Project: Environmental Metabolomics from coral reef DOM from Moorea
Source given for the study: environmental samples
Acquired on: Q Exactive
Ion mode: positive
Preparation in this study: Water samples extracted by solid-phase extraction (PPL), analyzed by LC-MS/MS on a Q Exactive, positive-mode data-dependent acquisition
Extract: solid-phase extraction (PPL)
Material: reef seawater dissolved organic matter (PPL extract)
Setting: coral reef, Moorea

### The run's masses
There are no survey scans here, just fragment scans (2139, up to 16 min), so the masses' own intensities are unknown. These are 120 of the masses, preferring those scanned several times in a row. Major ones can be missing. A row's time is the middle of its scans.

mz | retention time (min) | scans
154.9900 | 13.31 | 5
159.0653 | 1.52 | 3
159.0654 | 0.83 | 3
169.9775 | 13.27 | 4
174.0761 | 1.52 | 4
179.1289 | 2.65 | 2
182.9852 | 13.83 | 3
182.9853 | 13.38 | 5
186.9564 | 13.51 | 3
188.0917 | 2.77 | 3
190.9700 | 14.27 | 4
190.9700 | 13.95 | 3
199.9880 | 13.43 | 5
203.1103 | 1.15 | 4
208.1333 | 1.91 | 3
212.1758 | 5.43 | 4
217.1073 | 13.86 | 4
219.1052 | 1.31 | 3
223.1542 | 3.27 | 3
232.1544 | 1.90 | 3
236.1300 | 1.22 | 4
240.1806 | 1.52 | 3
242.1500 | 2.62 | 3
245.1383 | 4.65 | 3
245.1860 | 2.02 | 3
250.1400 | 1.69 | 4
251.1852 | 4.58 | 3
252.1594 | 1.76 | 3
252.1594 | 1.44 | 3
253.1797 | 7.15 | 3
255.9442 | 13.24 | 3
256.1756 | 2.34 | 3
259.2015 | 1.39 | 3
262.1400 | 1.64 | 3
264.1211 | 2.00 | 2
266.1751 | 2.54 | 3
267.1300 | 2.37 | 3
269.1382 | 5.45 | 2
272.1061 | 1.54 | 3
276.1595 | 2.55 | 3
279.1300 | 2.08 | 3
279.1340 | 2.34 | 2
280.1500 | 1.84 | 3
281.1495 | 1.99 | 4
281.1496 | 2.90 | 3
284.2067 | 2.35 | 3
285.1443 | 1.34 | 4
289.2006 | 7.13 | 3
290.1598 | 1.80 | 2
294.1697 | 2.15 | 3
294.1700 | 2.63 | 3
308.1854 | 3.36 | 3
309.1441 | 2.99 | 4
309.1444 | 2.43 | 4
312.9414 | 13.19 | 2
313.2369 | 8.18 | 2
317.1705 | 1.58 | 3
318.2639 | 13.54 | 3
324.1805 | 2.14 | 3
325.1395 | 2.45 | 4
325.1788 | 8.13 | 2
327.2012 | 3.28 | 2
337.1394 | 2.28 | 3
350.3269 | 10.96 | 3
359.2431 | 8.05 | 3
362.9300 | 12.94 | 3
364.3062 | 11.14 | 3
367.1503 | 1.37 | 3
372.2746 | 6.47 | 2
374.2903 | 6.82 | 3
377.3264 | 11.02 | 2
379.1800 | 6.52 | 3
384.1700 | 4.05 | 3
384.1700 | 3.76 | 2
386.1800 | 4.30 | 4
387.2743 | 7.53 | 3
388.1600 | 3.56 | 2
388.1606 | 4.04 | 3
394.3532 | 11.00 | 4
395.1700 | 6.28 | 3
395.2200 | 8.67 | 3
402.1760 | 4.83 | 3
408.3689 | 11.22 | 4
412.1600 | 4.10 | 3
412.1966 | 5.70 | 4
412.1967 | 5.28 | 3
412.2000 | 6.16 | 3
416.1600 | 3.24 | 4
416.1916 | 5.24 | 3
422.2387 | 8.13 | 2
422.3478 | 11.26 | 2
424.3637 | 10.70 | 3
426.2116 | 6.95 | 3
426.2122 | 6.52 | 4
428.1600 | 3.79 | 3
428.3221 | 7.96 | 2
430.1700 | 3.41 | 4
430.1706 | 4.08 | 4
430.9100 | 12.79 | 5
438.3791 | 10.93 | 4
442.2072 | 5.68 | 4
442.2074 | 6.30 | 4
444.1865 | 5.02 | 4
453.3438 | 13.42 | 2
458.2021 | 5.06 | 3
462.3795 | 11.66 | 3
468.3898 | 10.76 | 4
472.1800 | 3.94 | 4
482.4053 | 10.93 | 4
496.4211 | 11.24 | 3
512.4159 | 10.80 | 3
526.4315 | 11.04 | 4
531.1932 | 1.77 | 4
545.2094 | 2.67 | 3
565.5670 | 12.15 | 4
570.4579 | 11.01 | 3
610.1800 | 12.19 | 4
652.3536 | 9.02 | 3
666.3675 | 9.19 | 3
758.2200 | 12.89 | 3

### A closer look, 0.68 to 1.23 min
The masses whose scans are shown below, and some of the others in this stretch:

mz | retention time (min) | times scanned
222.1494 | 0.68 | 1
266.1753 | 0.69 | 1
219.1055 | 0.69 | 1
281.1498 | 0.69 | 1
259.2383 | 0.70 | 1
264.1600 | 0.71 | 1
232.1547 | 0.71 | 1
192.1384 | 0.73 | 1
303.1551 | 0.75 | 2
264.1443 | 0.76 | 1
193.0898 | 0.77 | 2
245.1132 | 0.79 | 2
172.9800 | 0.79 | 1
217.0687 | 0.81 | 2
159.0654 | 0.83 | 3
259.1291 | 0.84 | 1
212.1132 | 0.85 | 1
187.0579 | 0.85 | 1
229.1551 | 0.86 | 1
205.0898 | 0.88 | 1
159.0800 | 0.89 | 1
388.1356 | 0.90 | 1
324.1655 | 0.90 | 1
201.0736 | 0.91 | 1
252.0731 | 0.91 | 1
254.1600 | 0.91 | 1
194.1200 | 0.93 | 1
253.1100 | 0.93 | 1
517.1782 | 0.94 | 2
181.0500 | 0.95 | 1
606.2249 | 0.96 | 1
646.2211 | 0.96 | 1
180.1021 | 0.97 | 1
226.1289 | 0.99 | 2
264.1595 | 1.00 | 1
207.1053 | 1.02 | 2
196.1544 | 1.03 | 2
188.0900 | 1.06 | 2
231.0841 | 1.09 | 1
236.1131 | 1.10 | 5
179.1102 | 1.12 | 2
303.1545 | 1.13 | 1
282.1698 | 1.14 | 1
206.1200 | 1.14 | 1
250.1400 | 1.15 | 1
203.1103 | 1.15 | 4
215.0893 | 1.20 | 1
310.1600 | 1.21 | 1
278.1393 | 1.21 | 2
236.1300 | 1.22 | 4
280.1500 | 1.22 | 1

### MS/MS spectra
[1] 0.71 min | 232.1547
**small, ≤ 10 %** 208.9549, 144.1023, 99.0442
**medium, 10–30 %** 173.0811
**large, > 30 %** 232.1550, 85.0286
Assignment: CAR 4:0, C11H21NO4, [M+H]+; acylcarnitine by its class-specific fragments.
Assigned peaks:
- 232.1550 precursor
- 173.0811 C8H13O4+ (C3H9N lost)
- 99.0442 C5H7O2+
- 85.0286 C4H5O2+

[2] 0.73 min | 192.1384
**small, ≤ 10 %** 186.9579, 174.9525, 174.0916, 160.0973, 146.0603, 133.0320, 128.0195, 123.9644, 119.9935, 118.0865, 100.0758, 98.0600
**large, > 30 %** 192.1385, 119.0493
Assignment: The ion is C12H18NO+. Class: Benzene and substituted derivatives. A better scan would help confirm this.
Assigned peaks:
- 192.1385 precursor
- 119.0493 C8H7O+ (C4H11N lost)
- 100.0758 C5H10NO+ (C7H8 lost)

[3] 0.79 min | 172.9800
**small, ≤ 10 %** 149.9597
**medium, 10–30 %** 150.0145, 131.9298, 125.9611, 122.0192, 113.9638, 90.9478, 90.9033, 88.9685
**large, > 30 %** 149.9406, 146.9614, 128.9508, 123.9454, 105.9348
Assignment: Reads as inorganic or metal-containing ion.

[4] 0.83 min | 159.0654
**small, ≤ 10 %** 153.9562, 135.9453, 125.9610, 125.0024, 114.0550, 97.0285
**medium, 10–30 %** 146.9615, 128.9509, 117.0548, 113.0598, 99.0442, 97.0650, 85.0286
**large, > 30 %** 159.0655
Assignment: C7H11O4+; most likely C7H10O4 as [M+H]+. No structure assigned.
Assigned peaks:
- 159.0655 precursor
- 117.0548 C5H9O3+ (C2H2O lost)
- 113.0598 C6H9O2+ (CH2O2 lost)
- 99.0442 C5H7O2+ (C2H4O2 lost)
- 97.0650 C6H9O+ (CH2O3 lost)
- 97.0285 C5H5O2+ (C2H6O2 lost)
- 85.0286 C4H5O2+ (C3H6O2 lost)

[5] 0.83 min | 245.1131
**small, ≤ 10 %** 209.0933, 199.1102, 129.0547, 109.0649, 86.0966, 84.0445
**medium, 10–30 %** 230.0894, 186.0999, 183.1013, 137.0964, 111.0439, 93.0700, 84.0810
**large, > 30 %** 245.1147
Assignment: Ion formula probably C10H17N2O5+.
Structure candidates for C10H16N2O5 [M+H]+, most likely first:
- Palythine, COC1=C(N)CC(O)(CO)CC1=NCC(=O)O: 0.43
- something else: 0.57
Assigned peaks:
- 245.1147 precursor
- 230.0894 C9H14N2O5+•
- 137.0964 C9H13O+
- 129.0547 C6H9O3+
- 111.0439 C6H7O2+
- 109.0649 C7H9O+
- 93.0700 C7H9+
- 86.0966 C5H12N+
- 84.0810 C5H10N+
- 84.0445 C4H6NO+

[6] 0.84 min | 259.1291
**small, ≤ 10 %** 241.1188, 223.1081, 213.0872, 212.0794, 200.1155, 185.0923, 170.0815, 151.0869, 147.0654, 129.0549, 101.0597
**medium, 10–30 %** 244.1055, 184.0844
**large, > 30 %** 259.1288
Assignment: The ion is C11H19N2O5+.
Assigned peaks:
- 259.1288 precursor
- 244.1055 C10H16N2O5+•
- 241.1188 C11H17N2O4+ (H2O lost)
- 223.1081 C11H15N2O3+ (2 H2O lost)
- 213.0872 C9H13N2O4+ (C2H6O lost)
- 212.0794 C9H12N2O4+•
- 185.0923 C8H13N2O3+ (C3H6O2 lost)
- 184.0844 C8H12N2O3+•
- 170.0815 C8H12NO3+ (C3H7NO2 lost)
- 151.0869 C8H11N2O+
- 147.0654 C6H11O4+
- 129.0549 C6H9O3+
- 101.0597 C5H9O2+

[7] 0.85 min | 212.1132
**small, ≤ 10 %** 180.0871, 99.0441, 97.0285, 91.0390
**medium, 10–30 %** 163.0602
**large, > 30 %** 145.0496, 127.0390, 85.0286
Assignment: Tentatively Methyl beta-galactoside, COC1OC(CO)C(O)C(O)C1O or a related isomer (C7H14O6, [M+NH4]+). Class: Organooxygen compounds.
Assigned peaks:
- 180.0871 C6H14NO5+ (CH4O lost)
- 163.0602 C6H11O5+
- 145.0496 C6H9O4+
- 127.0390 C6H7O3+
- 99.0441 C5H7O2+
- 97.0285 C5H5O2+
- 85.0286 C4H5O2+

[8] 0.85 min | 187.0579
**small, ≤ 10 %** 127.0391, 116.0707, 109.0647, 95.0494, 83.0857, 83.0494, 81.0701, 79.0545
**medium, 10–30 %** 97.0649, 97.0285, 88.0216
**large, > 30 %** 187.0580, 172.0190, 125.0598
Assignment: C6H12NaO5+; most likely C6H12O5 as [M+Na]+. No structure assigned.

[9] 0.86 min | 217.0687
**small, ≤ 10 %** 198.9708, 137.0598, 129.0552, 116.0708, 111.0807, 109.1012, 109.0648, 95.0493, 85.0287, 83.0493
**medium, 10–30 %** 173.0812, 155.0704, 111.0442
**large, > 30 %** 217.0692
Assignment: Comes out with scan 7, and together they fit one molecule, C7H14O6, as [M+NH4]+ there and [M+Na]+ here. From this scan alone: By mass alone: 109.0648 C7H9O+.

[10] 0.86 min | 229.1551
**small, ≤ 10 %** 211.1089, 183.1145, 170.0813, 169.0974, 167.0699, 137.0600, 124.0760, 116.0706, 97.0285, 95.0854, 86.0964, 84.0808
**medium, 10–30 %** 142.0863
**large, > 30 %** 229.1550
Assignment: C11H21N2O3+; most likely C11H20N2O3 as [M+H]+. No structure assigned.
Assigned peaks:
- 229.1550 precursor
- 170.0813 C8H12NO3+ (C3H9N lost)
- 169.0974 C8H13N2O2+ (C3H8O lost)
- 142.0863 C7H12NO2+ (C4H9NO lost)
- 137.0600 C8H9O2+
- 124.0760 C7H10NO+
- 116.0706 C5H10NO2+
- 97.0285 C5H5O2+
- 95.0854 C7H11+
- 86.0964 C5H12N+
- 84.0808 C5H10N+

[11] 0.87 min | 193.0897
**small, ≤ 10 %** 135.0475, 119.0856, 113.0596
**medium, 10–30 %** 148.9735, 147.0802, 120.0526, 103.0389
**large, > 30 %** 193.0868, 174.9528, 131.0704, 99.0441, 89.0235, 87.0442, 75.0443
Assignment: By mass alone: 131.0704 C6H11O3+, 103.0389 C4H7O3+, 89.0235 C3H5O3+, 87.0442 C4H7O2+, 75.0443 C3H7O2+.

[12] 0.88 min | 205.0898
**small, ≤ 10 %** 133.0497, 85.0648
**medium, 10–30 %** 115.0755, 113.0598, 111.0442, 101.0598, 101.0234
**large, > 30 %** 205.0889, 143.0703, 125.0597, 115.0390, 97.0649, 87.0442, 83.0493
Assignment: Ion formula probably C9H17O3S+. A better scan would help confirm this.
Assigned peaks:
- 205.0889 precursor
- 143.0703 C7H11O3+ (C2H6S lost)
- 125.0597 C7H9O2+
- 115.0755 C6H11O2+ (C3H6OS lost)
- 115.0390 C5H7O3+ (C4H10S lost)
- 113.0598 C6H9O2+ (C3H8OS lost)
- 111.0442 C6H7O2+
- 101.0598 C5H9O2+
- 101.0234 C4H5O3+
- 97.0649 C6H9O+
- 87.0442 C4H7O2+
- 85.0648 C5H9O+
- 83.0493 C5H7O+

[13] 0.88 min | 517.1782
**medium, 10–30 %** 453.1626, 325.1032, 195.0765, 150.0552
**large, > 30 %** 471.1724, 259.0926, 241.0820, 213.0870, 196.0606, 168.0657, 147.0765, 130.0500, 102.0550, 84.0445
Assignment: Ion formula probably C20H29N4O12+. Class: Carboxylic acids and derivatives.
Assigned peaks:
- 471.1724 C19H27N4O10+ (CH2O2 lost)
- 453.1626 C19H25N4O9+ (CH2O2 + H2O lost)
- 325.1032 C14H17N2O7+
- 259.0926 C10H15N2O6+
- 241.0820 C10H13N2O5+
- 213.0870 C9H13N2O4+
- 196.0606 C9H10NO4+
- 195.0765 C9H11N2O3+
- 168.0657 C8H10NO3+
- 150.0552 C8H8NO2+
- 147.0765 C5H11N2O3+
- 130.0500 C5H8NO3+
- 102.0550 C4H8NO2+
- 84.0445 C4H6NO+

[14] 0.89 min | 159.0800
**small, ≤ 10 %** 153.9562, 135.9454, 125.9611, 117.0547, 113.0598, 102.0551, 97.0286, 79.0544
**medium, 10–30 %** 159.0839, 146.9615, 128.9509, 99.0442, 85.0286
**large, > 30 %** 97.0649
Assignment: By mass alone: 97.0649 C6H9O+, 79.0544 C6H7+. Tentative formulas, best first: C11H11O+ 0.11.

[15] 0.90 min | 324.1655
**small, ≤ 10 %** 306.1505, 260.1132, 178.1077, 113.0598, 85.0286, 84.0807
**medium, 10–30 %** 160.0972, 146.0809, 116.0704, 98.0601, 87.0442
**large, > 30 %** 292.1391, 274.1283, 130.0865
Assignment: C13H26NO8+; most likely C13H25NO8 as [M+H]+. No structure assigned. Class: Organooxygen compounds.
Assigned peaks:
- 292.1391 C12H22NO7+ (CH4O lost)
- 274.1283 C12H20NO6+
- 260.1132 C11H18NO6+
- 178.1077 C7H16NO4+
- 160.0972 C7H14NO3+
- 146.0809 C6H12NO3+
- 130.0865 C6H12NO2+
- 116.0704 C5H10NO2+
- 113.0598 C6H9O2+
- 98.0601 C5H8NO+
- 87.0442 C4H7O2+
- 85.0286 C4H5O2+
- 84.0807 C5H10N+

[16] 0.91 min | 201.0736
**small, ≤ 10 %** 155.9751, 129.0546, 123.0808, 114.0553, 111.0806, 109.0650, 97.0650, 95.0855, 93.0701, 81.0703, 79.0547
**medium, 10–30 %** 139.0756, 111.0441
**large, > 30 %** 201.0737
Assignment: By mass alone: 129.0546 C6H9O3+.

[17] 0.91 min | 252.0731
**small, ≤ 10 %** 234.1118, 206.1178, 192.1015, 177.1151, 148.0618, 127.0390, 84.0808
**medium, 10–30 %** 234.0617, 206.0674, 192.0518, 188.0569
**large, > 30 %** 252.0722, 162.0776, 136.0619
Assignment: [M+H]+ of C9H9N5O4, probably 2-(9H-purin-6-ylamino)butanedioic acid, O=C(O)CC(Nc1ncnc2[nH]cnc12)C(=O)O. Class: Carboxylic acids and derivatives.
Structure candidates for C9H9N5O4 [M+H]+, most likely first:
- 2-(9H-purin-6-ylamino)butanedioic acid, O=C(O)CC(Nc1ncnc2[nH]cnc12)C(=O)O: 0.72
- something else: 0.28
Assigned peaks:
- 252.0722 precursor
- 234.0617 C9H8N5O3+ (H2O lost)
- 206.0674 C8H8N5O2+ (CH2O2 lost)
- 192.0518 C7H6N5O2+ (piece *C(Nc1ncnc2[nH]cnc12)C(=O)O)
- 188.0569 C8H6N5O+ (CH2O2 + H2O lost)
- 162.0776 C7H8N5+ (C2H2O4 lost)
- 148.0618 C6H6N5+
- 136.0619 C5H6N5+ protonated adenine

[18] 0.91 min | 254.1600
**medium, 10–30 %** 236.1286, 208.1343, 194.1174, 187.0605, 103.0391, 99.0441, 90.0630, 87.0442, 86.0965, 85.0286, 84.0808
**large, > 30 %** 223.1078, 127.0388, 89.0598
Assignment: Ion formula probably C10H24NO6+. The call may need more than this one scan.

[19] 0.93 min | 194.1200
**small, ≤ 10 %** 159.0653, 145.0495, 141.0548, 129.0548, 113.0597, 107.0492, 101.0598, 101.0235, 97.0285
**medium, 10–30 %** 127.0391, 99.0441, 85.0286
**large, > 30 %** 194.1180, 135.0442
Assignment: No annotation.

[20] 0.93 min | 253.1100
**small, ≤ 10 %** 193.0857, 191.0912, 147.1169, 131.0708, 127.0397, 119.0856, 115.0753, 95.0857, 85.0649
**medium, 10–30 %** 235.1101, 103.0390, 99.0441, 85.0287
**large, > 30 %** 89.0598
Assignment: By mass alone: 147.1169 C11H15+, 131.0708 C6H11O3+, 119.0856 C9H11+, 115.0753 C6H11O2+, 103.0390 C4H7O3+, 95.0857 C7H11+, 89.0598 C4H9O2+, 85.0649 C5H9O+.

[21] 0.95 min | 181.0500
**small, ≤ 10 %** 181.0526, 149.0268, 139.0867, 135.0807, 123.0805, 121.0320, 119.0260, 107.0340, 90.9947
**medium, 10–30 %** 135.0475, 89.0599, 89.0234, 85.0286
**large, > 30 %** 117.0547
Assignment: Tentative formulas, best first: C9H9O4+ 0.92. Assuming C9H9O4+: peaks explained: 89.0234 C3H5O3+, 85.0286 C4H5O2+.

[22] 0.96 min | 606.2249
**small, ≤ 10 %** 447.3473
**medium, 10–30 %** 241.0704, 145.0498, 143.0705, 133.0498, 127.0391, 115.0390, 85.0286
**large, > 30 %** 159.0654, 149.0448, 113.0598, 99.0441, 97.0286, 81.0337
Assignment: C22H40NO18+; most likely C22H36O18 as [M+NH4]+. No structure assigned.
Assigned peaks:
- 241.0704 C11H13O6+
- 159.0654 C7H11O4+
- 149.0448 C5H9O5+
- 145.0498 C6H9O4+
- 143.0705 C7H11O3+
- 133.0498 C5H9O4+
- 127.0391 C6H7O3+
- 115.0390 C5H7O3+
- 113.0598 C6H9O2+
- 99.0441 C5H7O2+
- 97.0286 C5H5O2+
- 85.0286 C4H5O2+
- 81.0337 C5H5O+

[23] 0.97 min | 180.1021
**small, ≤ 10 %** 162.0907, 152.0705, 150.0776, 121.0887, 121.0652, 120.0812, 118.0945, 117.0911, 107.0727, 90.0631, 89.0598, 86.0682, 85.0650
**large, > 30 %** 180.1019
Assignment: C10H14NO2+; most likely C10H13NO2 as [M+H]+. No structure assigned.
Assigned peaks:
- 180.1019 precursor
- 162.0907 C10H12NO+ (H2O lost)
- 152.0705 C8H10NO2+ (C2H4 lost)
- 121.0887 C8H11N+•
- 121.0652 C8H9O+ (C2H5NO lost)
- 120.0812 C8H10N+ (C2H4O2 lost)
- 107.0727 C7H9N+•
- 85.0650 C5H9O+ (C5H5NO lost)

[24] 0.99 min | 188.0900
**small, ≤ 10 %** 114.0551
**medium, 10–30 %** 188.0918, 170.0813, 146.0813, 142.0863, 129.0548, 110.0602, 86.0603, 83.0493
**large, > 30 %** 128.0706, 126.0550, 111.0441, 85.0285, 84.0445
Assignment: C8H14NO4+; most likely C8H13NO4 as [M+H]+. No structure assigned.
Assigned peaks:
- 188.0918 precursor
- 170.0813 C8H12NO3+ (H2O lost)
- 146.0813 C6H12NO3+ (C2H2O lost)
- 142.0863 C7H12NO2+ (CH2O2 lost)
- 129.0548 C6H9O3+ (C2H5NO lost)
- 128.0706 C6H10NO2+ (C2H4O2 lost)
- 126.0550 C6H8NO2+ (C2H6O2 lost)
- 114.0551 C5H8NO2+ (C3H6O2 lost)
- 111.0441 C6H7O2+ (C2H7NO2 lost)
- 110.0602 C6H8NO+ (C2H6O3 lost)
- 86.0603 C4H8NO+
- 85.0285 C4H5O2+
- 84.0445 C4H6NO+
- 83.0493 C5H7O+

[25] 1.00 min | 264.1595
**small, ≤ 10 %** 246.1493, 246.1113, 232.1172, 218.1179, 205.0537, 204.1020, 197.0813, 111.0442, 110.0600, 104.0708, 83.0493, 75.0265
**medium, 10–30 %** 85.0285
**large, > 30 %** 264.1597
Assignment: The ion is C15H22NO3+.
Assigned peaks:
- 264.1597 precursor
- 246.1493 C15H20NO2+ (H2O lost)
- 218.1179 C13H16NO2+ (C2H6O lost)
- 204.1020 C12H14NO2+ (C3H8O lost)
- 111.0442 C6H7O2+
- 110.0600 C6H8NO+
- 104.0708 C4H10NO2+
- 85.0285 C4H5O2+
- 83.0493 C5H7O+

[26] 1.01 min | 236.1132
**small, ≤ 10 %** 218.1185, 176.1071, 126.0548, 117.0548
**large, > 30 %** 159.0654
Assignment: [M+NH4]+ of C9H14O6, probably triacetin, CC(=O)OCC(COC(C)=O)OC(C)=O.
Structure candidates for C9H14O6 [M+NH4]+, most likely first:
- triacetin, CC(=O)OCC(COC(C)=O)OC(C)=O: 0.81
- 1,1-diacetyloxypropan-2-yl acetate, CC(=O)OC(C)C(OC(C)=O)OC(C)=O: 0.04
- something else: 0.15
Assigned peaks:
- 159.0654 C7H11O4+ (C2H7NO2 lost)
- 117.0548 C5H9O3+

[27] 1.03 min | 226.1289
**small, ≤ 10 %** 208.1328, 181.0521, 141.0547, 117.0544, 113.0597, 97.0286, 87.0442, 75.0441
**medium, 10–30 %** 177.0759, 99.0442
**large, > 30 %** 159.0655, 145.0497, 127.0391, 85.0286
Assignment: C8H20NO6+; most likely C8H16O6 as [M+NH4]+. No structure assigned. Class: Organooxygen compounds.
Assigned peaks:
- 177.0759 C7H13O5+
- 159.0655 C7H11O4+
- 145.0497 C6H9O4+
- 141.0547 C7H9O3+
- 127.0391 C6H7O3+
- 117.0544 C5H9O3+
- 113.0597 C6H9O2+
- 99.0442 C5H7O2+
- 97.0286 C5H5O2+
- 87.0442 C4H7O2+
- 85.0286 C4H5O2+
- 75.0441 C3H7O2+

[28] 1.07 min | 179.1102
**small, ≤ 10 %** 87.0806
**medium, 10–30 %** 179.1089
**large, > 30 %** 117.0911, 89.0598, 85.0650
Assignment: Ion C8H19O2S+; neutral C8H18O2S, RDBE 0; structure open.
Assigned peaks:
- 179.1089 precursor
- 117.0911 C6H13O2+ (C2H6S lost)
- 87.0806 C5H11O+ (C3H8OS lost)
- 85.0650 C5H9O+

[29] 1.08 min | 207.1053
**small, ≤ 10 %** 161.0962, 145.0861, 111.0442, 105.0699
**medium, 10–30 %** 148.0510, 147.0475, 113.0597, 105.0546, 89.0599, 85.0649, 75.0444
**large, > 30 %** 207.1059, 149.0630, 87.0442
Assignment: Ion formula probably C9H19O3S+. Another ion of the same compound would help confirm this.
Assigned peaks:
- 207.1059 precursor
- 149.0630 C6H13O2S+ (C3H6O lost)
- 147.0475 C6H11O2S+ (C3H8O lost)
- 145.0861 C7H13O3+ (C2H6S lost)
- 113.0597 C6H9O2+
- 111.0442 C6H7O2+
- 105.0699 C8H9+
- 105.0546 C4H9O3+
- 89.0599 C4H9O2+
- 87.0442 C4H7O2+
- 85.0649 C5H9O+
- 75.0444 C3H7O2+

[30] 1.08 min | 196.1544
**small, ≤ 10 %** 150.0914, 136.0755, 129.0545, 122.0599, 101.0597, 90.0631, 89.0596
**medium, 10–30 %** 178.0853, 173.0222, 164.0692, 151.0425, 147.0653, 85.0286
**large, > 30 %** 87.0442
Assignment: C8H22NO4+; most likely C8H18O4 as [M+NH4]+. No structure assigned.
Assigned peaks:
- 101.0597 C5H9O2+
- 89.0596 C4H9O2+
- 87.0442 C4H7O2+
- 85.0286 C4H5O2+

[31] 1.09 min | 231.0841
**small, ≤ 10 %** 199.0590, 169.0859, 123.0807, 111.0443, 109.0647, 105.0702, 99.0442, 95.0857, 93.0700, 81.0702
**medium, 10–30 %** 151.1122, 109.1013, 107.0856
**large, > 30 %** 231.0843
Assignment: C8H16NaO6+; most likely C8H16O6 as [M+Na]+. No structure assigned.
Assigned peaks:
- 231.0843 precursor
- 123.0807 C8H11O+
- 111.0443 C6H7O2+
- 109.0647 C7H9O+
- 105.0702 C8H9+
- 99.0442 C5H7O2+
- 95.0857 C7H11+
- 93.0700 C7H9+
- 81.0702 C6H9+

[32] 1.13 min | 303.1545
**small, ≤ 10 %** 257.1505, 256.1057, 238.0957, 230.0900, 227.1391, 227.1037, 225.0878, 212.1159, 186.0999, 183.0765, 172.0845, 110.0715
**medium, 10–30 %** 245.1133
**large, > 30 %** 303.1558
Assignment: Ion formula probably C13H23N2O6+. A better scan would help confirm this.
Assigned peaks:
- 303.1558 precursor
- 257.1505 C12H21N2O4+ (CH2O2 lost)
- 256.1057 C11H16N2O5+•
- 245.1133 C10H17N2O5+ (C3H6O lost)
- 238.0957 C11H14N2O4+•
- 230.0900 C9H14N2O5+•
- 227.1391 C11H19N2O3+ (C2H4O3 lost)
- 225.0878 C10H13N2O4+
- 212.1159 C10H16N2O3+•
- 183.0765 C8H11N2O3+

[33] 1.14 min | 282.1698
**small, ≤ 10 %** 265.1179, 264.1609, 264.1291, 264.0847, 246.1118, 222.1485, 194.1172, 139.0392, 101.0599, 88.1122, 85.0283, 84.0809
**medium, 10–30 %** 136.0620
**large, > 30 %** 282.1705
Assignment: The ion is C15H24NO4+. A better scan would help confirm this.

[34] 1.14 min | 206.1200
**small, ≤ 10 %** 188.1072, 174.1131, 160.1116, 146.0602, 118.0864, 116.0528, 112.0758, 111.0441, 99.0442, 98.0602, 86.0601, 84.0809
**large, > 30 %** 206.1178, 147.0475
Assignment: C12H16NO2+; most likely C12H15NO2 as [M+H]+. No structure assigned.

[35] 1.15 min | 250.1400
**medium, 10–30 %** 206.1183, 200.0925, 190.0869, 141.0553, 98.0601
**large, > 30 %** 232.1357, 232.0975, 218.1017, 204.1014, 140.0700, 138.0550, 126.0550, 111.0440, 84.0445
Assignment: By mass alone: 126.0550 C6H8NO2+, 111.0440 C6H7O2+, 98.0601 C5H8NO+, 84.0445 C4H6NO+.

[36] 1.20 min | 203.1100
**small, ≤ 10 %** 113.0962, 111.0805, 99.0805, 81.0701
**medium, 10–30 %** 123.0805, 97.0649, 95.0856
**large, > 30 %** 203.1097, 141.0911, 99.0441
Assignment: Ion formula probably C10H19O2S+.
Assigned peaks:
- 203.1097 precursor
- 141.0911 C8H13O2+ (C2H6S lost)
- 123.0805 C8H11O+
- 99.0441 C5H7O2+
- 97.0649 C6H9O+
- 95.0856 C7H11+
- 81.0701 C6H9+

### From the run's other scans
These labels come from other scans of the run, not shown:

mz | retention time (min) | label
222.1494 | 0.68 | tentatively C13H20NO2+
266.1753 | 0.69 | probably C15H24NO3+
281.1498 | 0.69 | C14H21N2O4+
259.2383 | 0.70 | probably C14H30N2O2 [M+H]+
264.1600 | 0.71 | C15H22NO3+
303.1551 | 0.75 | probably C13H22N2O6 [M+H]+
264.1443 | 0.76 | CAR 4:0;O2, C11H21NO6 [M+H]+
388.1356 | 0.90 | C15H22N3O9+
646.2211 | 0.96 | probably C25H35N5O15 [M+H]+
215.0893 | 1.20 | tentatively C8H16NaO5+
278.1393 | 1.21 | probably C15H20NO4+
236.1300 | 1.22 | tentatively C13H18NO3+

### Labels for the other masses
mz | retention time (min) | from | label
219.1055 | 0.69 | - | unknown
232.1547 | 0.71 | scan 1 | CAR 4:0, C11H21NO4 [M+H]+
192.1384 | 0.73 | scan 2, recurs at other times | probably C12H18NO+ (perhaps background, or a peak's tail)
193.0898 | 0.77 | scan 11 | unknown
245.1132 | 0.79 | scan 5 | tentatively C10H17N2O5+
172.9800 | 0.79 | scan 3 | probably an inorganic or metal-containing ion
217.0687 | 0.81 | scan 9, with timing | probably [M+Na]+ of the molecule that gives 212.1132 (tentatively Methyl beta-galactoside or an isomer)
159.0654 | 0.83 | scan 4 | probably C7H10O4 [M+H]+
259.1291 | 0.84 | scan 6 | C11H19N2O5+
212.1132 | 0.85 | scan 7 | tentatively Methyl beta-galactoside or an isomer, C7H14O6 [M+NH4]+
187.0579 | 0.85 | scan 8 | probably C6H12O5 [M+Na]+
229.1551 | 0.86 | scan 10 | probably C11H20N2O3 [M+H]+
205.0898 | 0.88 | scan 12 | tentatively C9H17O3S+
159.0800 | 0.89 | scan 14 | unknown
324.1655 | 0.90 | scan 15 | probably C13H25NO8 [M+H]+
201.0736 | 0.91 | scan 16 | unknown
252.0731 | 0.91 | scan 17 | likely 2-(9H-purin-6-ylamino)butanedioic acid, C9H9N5O4 [M+H]+
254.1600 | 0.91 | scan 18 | tentatively C10H24NO6+
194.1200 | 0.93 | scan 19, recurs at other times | unknown (perhaps background, or a peak's tail)
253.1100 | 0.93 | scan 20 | unknown
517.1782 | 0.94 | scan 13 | tentatively C20H29N4O12+
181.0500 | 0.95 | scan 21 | unknown
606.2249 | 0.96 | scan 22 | probably C22H36O18 [M+NH4]+
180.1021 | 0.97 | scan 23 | probably C10H13NO2 [M+H]+
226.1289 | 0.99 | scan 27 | probably C8H16O6 [M+NH4]+
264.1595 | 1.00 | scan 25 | C15H22NO3+
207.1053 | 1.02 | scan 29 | tentatively C9H19O3S+
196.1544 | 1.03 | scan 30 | probably C8H18O4 [M+NH4]+
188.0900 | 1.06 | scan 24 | probably C8H13NO4 [M+H]+
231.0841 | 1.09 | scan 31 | probably C8H16O6 [M+Na]+
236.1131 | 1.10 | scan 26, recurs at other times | likely triacetin, C9H14O6 [M+NH4]+ (perhaps background, or a peak's tail)
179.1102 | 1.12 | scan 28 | C8H19O2S+
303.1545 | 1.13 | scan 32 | tentatively C13H23N2O6+
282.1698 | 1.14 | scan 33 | probably C15H24NO4+
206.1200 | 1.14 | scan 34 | probably C12H15NO2 [M+H]+
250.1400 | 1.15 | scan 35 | unknown
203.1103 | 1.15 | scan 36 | tentatively C10H19O2S+
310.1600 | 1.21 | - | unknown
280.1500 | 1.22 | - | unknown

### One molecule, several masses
- At 0.85 min, 2 masses probably come from one molecule, tentatively Methyl beta-galactoside or an isomer (C7H14O6): 212.1132 [M+NH4]+ and 217.0687 [M+Na]+.